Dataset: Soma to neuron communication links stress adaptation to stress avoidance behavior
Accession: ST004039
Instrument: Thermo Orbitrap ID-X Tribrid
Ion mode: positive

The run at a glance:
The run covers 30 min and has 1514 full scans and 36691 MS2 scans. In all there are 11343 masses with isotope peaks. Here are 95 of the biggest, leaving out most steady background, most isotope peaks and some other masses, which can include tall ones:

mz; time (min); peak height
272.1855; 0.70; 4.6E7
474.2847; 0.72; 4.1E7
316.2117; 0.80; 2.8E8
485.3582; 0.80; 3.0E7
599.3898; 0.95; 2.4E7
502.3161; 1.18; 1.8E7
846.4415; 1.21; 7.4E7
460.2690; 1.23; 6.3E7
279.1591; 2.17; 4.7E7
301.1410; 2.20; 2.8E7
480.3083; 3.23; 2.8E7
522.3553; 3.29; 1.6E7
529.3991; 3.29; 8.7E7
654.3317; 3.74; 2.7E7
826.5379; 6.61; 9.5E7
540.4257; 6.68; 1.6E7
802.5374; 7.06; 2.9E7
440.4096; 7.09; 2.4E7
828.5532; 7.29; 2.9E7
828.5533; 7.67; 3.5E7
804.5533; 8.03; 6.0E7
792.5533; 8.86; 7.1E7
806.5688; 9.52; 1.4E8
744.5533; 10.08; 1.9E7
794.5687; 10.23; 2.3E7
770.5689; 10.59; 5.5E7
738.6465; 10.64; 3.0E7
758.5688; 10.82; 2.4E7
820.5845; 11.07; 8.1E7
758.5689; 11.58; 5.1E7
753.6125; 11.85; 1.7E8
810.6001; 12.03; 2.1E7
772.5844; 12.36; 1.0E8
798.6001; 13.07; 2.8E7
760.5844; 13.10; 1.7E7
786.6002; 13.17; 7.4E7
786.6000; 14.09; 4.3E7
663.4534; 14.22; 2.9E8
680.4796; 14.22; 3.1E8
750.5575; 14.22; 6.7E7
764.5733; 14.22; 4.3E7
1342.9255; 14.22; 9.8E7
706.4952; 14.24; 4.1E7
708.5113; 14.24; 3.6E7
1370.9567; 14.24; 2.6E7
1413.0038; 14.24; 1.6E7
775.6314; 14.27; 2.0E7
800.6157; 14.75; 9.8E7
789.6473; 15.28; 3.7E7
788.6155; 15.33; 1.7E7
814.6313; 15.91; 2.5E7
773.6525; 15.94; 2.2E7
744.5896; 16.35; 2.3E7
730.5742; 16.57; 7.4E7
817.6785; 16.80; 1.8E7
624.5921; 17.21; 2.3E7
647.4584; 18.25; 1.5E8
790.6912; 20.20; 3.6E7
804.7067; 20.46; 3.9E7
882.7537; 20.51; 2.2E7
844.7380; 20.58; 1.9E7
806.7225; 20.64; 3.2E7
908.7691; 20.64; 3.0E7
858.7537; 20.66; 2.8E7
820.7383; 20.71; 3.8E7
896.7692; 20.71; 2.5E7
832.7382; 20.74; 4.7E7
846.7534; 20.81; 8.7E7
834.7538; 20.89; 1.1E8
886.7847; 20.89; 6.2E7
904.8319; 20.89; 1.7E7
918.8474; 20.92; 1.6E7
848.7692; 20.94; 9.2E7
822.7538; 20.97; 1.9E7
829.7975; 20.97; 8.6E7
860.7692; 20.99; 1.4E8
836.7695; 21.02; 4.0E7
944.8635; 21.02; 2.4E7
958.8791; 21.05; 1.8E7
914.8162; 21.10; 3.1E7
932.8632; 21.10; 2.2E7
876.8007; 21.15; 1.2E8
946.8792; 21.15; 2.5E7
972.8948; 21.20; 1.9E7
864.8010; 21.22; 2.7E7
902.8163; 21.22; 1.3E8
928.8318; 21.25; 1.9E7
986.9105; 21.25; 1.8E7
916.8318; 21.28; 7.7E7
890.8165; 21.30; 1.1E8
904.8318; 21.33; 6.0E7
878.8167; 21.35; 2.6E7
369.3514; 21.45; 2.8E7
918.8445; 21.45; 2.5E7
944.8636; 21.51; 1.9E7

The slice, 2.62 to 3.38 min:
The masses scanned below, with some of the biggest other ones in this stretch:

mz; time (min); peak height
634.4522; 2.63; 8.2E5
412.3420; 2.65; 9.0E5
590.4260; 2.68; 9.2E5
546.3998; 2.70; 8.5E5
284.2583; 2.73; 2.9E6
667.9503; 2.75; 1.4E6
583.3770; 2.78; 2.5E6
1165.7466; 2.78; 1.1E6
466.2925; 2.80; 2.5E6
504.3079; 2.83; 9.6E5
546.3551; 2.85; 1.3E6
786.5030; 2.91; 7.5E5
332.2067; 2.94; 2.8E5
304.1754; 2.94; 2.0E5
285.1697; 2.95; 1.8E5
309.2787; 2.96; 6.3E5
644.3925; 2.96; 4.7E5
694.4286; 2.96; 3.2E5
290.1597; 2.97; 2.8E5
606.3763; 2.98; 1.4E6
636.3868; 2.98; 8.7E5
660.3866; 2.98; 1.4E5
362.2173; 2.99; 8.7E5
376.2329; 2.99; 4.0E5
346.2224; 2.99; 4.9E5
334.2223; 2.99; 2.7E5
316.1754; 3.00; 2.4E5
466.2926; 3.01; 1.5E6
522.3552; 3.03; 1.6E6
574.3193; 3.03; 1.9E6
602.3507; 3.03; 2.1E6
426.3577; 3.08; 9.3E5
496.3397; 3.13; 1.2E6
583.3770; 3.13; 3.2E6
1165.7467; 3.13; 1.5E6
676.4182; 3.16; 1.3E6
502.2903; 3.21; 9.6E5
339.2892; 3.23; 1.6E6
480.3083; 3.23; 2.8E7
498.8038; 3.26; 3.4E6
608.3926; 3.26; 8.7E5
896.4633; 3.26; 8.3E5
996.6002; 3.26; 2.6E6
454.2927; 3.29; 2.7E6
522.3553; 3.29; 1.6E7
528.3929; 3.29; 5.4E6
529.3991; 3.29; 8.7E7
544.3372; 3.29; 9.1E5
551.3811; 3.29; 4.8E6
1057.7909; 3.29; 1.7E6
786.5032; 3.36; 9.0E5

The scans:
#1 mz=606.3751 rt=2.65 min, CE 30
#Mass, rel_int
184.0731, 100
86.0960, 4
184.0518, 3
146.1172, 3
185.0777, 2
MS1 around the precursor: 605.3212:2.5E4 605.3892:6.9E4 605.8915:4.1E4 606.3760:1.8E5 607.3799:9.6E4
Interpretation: Tentatively the lipid PC 22:2;O (C30H56NO9P, [M+H]+). (p = 0.56).
Peak formulas, by exact mass: 184.0731 = C5H15NO4P+

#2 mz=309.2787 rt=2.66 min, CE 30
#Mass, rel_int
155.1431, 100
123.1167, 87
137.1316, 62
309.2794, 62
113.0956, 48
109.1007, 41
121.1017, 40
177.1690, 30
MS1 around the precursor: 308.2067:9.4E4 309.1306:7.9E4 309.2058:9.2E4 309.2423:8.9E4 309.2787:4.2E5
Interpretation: Composition C20H37O2+; not identified further. (p = 1.00).
Peak formulas, by exact mass: 309.2794 = C20H37O2+ precursor | 155.1431 = C10H19O+ (C10H18O lost) | 137.1316 = C10H17+ (C10H20O2 lost) | 123.1167 = C9H15+ (C11H22O2 lost) | 121.1017 = C9H13+ (C11H24O2 lost) | 113.0956 = C7H13O+ (C13H24O lost) | 109.1007 = C8H13+

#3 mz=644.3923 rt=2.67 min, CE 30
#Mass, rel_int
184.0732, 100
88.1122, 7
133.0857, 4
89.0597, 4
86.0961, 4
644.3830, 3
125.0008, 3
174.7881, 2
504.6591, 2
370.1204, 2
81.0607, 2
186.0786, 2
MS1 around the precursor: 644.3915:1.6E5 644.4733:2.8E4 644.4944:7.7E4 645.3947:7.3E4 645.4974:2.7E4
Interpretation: Ion formula probably C33H59NO9P+. Another ion of the same compound would help confirm this. (p = 0.84).
Peak formulas, by exact mass: 184.0732 = C5H15NO4P+ | 88.1122 = C5H14N+

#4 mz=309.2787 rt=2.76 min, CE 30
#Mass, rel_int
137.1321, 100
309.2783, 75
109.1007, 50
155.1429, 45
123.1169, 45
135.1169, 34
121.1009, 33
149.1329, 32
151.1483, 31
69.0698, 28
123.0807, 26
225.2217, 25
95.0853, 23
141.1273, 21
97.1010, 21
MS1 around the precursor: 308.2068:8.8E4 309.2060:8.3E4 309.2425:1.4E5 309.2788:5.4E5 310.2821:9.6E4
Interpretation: Composition C20H37O2+; not identified further. (p = 1.00).
Peak formulas, by exact mass: 309.2783 = C20H37O2+ precursor | 225.2217 = C15H29O+ (C5H8O lost) | 155.1429 = C10H19O+ (C10H18O lost) | 151.1483 = C11H19+ (C9H18O2 lost) | 149.1329 = C11H17+ (C9H20O2 lost) | 141.1273 = C9H17O+ (C11H20O lost) | 137.1321 = C10H17+ (C10H20O2 lost) | 135.1169 = C10H15+ (C10H22O2 lost) | 123.1169 = C9H15+ (C11H22O2 lost) | 123.0807 = C8H11O+ (C12H26O lost) | 121.1009 = C9H13+ (C11H24O2 lost) | 109.1007 = C8H13+ | 97.1010 = C7H13+ | 95.0853 = C7H11+ | 69.0698 = C5H9+

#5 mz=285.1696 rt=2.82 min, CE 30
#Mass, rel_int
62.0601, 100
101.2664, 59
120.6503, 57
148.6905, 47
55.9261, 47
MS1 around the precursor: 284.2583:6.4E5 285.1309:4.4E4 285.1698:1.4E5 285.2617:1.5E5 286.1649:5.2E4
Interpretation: Ion formula probably C15H25O5+. A better scan would help confirm this. Much of the strong signal is not assigned to this ion. The spectrum may be mixed.

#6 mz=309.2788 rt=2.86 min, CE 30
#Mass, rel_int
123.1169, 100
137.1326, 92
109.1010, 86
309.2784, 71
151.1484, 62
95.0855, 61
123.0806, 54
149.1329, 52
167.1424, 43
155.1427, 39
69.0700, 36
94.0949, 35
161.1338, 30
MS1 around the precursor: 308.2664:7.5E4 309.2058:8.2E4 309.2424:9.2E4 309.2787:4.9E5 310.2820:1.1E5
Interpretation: Composition C20H37O2+; not identified further. (p = 1.00).
Peak formulas, by exact mass: 309.2784 = C20H37O2+ precursor | 167.1424 = C11H19O+ (C9H18O lost) | 155.1427 = C10H19O+ (C10H18O lost) | 151.1484 = C11H19+ (C9H18O2 lost) | 149.1329 = C11H17+ (C9H20O2 lost) | 137.1326 = C10H17+ (C10H20O2 lost) | 123.1169 = C9H15+ (C11H22O2 lost) | 123.0806 = C8H11O+ (C12H26O lost) | 109.1010 = C8H13+ | 95.0855 = C7H11+ | 69.0700 = C5H9+

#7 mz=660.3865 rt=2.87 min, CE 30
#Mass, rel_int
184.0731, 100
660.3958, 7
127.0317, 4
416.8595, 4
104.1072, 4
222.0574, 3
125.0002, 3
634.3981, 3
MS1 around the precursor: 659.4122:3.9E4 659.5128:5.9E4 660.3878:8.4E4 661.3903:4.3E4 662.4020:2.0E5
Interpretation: Ion formula probably C33H59NO10P+. (p = 0.54).
Peak formulas, by exact mass: 184.0731 = C5H15NO4P+

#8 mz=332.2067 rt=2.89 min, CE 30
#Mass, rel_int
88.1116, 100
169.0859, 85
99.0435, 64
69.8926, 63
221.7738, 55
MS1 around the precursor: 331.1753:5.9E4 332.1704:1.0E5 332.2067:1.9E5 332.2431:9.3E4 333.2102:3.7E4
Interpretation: Ion formula probably C16H30NO6+. A better scan would help confirm this. (p = 0.88) The spectrum may be mixed.
Peak formulas, by exact mass: 169.0859 = C9H13O3+ (C7H17NO3 lost) | 99.0435 = C5H7O2+ | 88.1116 = C5H14N+

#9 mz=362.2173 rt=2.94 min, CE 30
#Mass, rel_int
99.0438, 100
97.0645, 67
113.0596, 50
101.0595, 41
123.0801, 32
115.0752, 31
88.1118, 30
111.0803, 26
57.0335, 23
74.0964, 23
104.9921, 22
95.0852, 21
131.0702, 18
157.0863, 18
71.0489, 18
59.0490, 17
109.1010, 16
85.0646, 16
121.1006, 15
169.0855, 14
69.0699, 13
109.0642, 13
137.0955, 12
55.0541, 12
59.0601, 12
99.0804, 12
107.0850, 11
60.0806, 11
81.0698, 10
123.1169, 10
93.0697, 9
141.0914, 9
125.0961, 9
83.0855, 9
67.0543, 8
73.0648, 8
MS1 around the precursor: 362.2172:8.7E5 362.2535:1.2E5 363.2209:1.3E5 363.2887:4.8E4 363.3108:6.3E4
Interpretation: Composition C17H32NO7+; not identified further. A better scan would help confirm this. (p = 0.95).
Peak formulas, by exact mass: 169.0855 = C9H13O3+ (C8H19NO4 lost) | 157.0863 = C8H13O3+ | 141.0914 = C8H13O2+ | 137.0955 = C9H13O+ | 131.0702 = C6H11O3+ | 125.0961 = C8H13O+ | 123.1169 = C9H15+ | 123.0801 = C8H11O+ | 121.1006 = C9H13+ | 115.0752 = C6H11O2+ | 113.0596 = C6H9O2+ | 111.0803 = C7H11O+ | 109.1010 = C8H13+ | 109.0642 = C7H9O+ | 107.0850 = C8H11+ | 101.0595 = C5H9O2+ | 99.0804 = C6H11O+ | 99.0438 = C5H7O2+ | 97.0645 = C6H9O+ | 95.0852 = C7H11+ | 93.0697 = C7H9+ | 85.0646 = C5H9O+ | 83.0855 = C6H11+ | 81.0698 = C6H9+ | 73.0648 = C4H9O+ | 71.0489 = C4H7O+ | 69.0699 = C5H9+ | 67.0543 = C5H7+ | 59.0490 = C3H7O+ | 57.0335 = C3H5O+ | 55.0541 = C4H7+

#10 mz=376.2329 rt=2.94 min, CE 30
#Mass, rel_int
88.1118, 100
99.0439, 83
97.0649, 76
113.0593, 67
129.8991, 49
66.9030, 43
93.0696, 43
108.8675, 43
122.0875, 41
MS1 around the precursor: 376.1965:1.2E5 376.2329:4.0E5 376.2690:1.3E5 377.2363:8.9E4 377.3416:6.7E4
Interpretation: Ion formula probably C18H34NO7+. A better scan would help confirm this. (p = 0.76).
Peak formulas, by exact mass: 113.0593 = C6H9O2+ | 99.0439 = C5H7O2+ | 97.0649 = C6H9O+ | 93.0696 = C7H9+ | 88.1118 = C5H14N+

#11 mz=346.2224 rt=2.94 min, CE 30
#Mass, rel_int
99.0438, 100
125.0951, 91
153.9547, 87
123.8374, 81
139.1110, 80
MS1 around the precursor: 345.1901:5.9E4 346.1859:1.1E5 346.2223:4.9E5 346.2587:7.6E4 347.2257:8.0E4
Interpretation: Ion formula probably C17H32NO6+. A better scan would help confirm this. (p = 0.71).
Peak formulas, by exact mass: 139.1110 = C9H15O+ | 125.0951 = C8H13O+ | 99.0438 = C5H7O2+

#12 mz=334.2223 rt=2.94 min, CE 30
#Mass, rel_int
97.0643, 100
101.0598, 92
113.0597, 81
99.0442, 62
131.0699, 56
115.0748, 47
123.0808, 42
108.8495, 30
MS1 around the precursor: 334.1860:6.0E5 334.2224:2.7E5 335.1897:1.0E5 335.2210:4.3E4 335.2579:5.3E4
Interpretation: Composition C16H32NO6+; not identified further. (p = 0.95).
Peak formulas, by exact mass: 131.0699 = C6H11O3+ | 123.0808 = C8H11O+ | 115.0748 = C6H11O2+ | 113.0597 = C6H9O2+ | 101.0598 = C5H9O2+ | 99.0442 = C5H7O2+ | 97.0643 = C6H9O+

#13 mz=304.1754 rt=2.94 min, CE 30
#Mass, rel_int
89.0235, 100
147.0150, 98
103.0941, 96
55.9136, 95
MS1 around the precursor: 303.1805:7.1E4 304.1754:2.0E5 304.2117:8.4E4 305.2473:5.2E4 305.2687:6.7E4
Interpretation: Ion formula probably C14H26NO6+. A better scan would help confirm this. (p = 0.83).
Peak formulas, by exact mass: 89.0235 = C3H5O3+

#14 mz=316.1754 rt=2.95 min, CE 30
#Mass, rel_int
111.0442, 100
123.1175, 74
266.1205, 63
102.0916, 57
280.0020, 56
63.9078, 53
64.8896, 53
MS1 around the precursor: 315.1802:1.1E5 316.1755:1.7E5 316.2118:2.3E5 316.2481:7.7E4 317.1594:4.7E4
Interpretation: Ion formula probably C15H26NO6+. A better scan would help confirm this. (p = 0.87) The spectrum may be mixed.
Peak formulas, by exact mass: 123.1175 = C9H15+ (C6H11NO6 lost) | 111.0442 = C6H7O2+ | 102.0916 = C5H12NO+

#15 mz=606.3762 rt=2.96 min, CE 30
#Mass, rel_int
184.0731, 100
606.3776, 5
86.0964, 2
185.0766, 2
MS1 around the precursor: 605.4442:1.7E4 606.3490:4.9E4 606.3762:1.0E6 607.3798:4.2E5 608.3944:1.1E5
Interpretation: Tentatively the lipid PC 22:2;O (C30H56NO9P, [M+H]+). (p = 0.56).
Peak formulas, by exact mass: 606.3776 = C30H57NO9P+ precursor | 184.0731 = C5H15NO4P+

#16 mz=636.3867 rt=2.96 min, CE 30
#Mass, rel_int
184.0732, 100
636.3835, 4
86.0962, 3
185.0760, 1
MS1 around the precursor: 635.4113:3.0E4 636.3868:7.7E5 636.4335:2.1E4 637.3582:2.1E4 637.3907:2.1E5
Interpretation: Composition C31H59NO10P+; not identified further. (p = 0.95).
Peak formulas, by exact mass: 636.3835 = C31H59NO10P+ precursor | 184.0732 = C5H15NO4P+

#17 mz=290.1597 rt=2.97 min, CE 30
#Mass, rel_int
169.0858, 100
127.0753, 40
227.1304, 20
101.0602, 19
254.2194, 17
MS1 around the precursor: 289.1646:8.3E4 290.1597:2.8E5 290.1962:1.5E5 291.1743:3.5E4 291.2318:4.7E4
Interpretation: Composition C13H24NO6+; not identified further. (p = 0.95).
Peak formulas, by exact mass: 169.0858 = C9H13O3+ (C4H11NO3 lost) | 127.0753 = C7H11O2+ (C6H13NO4 lost) | 101.0602 = C5H9O2+ (C8H15NO4 lost)

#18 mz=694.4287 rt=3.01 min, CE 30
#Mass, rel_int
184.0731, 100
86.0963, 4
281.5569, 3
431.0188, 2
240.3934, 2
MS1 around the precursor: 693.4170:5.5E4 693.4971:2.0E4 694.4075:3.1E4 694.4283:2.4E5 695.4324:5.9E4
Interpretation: Ion formula probably C34H65NO11P+. Another ion of the same compound would help confirm this. (p = 0.63).
Peak formulas, by exact mass: 184.0731 = C5H15NO4P+

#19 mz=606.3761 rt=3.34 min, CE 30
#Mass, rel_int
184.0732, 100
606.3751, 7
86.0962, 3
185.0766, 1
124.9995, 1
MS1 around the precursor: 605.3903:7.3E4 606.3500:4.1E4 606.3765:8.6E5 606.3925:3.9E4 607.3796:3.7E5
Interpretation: Tentatively the lipid PC 22:2;O (C30H56NO9P, [M+H]+). (p = 0.56).
Peak formulas, by exact mass: 606.3751 = C30H57NO9P+ precursor | 184.0732 = C5H15NO4P+

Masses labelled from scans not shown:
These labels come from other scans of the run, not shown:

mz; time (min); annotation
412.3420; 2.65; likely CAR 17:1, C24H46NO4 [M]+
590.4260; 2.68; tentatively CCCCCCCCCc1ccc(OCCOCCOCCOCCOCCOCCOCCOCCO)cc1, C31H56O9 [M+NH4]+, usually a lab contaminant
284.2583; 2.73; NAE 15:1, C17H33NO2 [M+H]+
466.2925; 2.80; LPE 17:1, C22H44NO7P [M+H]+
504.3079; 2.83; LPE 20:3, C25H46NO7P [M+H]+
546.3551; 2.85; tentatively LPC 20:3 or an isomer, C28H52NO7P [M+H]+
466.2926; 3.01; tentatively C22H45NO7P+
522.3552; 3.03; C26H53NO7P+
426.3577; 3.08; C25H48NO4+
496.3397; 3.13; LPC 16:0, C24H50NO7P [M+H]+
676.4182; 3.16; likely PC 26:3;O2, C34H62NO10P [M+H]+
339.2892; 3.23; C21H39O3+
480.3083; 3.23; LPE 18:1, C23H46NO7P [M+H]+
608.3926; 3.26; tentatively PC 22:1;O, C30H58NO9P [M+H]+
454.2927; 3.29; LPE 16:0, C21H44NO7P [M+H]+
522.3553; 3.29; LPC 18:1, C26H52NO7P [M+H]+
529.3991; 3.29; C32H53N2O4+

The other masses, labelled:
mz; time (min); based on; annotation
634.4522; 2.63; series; probably a PEG-type polymer or detergent, in a series 44.026 Da apart in neutral mass
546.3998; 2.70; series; probably a PEG-type polymer or detergent, in a series 44.026 Da apart in neutral mass
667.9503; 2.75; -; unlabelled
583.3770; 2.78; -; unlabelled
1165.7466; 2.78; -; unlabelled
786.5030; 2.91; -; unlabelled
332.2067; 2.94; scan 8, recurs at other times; tentatively C16H30NO6+ (the spectrum may be mixed) (perhaps background, or a peak's tail)
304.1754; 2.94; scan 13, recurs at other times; tentatively C14H26NO6+ (perhaps background, or a peak's tail)
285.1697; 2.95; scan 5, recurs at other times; tentatively C15H25O5+ (the spectrum may be mixed) (perhaps background, or a peak's tail)
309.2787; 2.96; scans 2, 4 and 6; C20H37O2+
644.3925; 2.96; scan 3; tentatively C33H59NO9P+
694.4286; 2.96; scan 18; tentatively C34H65NO11P+
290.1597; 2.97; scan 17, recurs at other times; C13H24NO6+ (perhaps background, or a peak's tail)
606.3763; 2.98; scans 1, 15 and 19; tentatively PC 22:2;O, C30H56NO9P [M+H]+
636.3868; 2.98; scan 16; C31H59NO10P+
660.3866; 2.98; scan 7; tentatively C33H59NO10P+
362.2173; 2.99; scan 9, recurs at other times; probably C17H32NO7+ (perhaps background, or a peak's tail)
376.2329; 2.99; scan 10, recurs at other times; tentatively C18H34NO7+ (perhaps background, or a peak's tail)
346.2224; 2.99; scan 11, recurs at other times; tentatively C17H32NO6+ (perhaps background, or a peak's tail)
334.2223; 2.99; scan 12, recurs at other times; C16H32NO6+ (perhaps background, or a peak's tail)
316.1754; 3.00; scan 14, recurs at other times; tentatively C15H26NO6+ (the spectrum may be mixed) (perhaps background, or a peak's tail)
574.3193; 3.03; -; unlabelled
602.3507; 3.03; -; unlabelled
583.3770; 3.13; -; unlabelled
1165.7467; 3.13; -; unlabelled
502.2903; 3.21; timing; probably [M+Na]+ of the molecule that gives 480.3083 (LPE 18:1)
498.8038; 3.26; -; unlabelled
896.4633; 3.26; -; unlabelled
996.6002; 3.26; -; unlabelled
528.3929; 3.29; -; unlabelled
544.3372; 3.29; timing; probably [M+Na]+ of the molecule that gives 522.3553 (LPC 18:1)
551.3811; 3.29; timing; probably [M+Na]+ of the molecule that gives 529.3991 (C32H52N2O4)
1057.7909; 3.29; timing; probably [2M+H]+ of the molecule that gives 529.3991 (C32H52N2O4)
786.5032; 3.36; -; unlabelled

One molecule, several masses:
- At 3.23 min, 2 masses probably come from one molecule, LPE 18:1 (C23H46NO7P): 480.3083 [M+H]+ and 502.2903 [M+Na]+.
- At 3.29 min, 2 masses probably come from one molecule, LPC 18:1 (C26H52NO7P): 522.3553 [M+H]+ and 544.3372 [M+Na]+.
- At 3.29 min, 3 masses probably come from one molecule, C32H52N2O4: 529.3991 [M+H]+, 551.3811 [M+Na]+ and 1057.7909 [2M+H]+.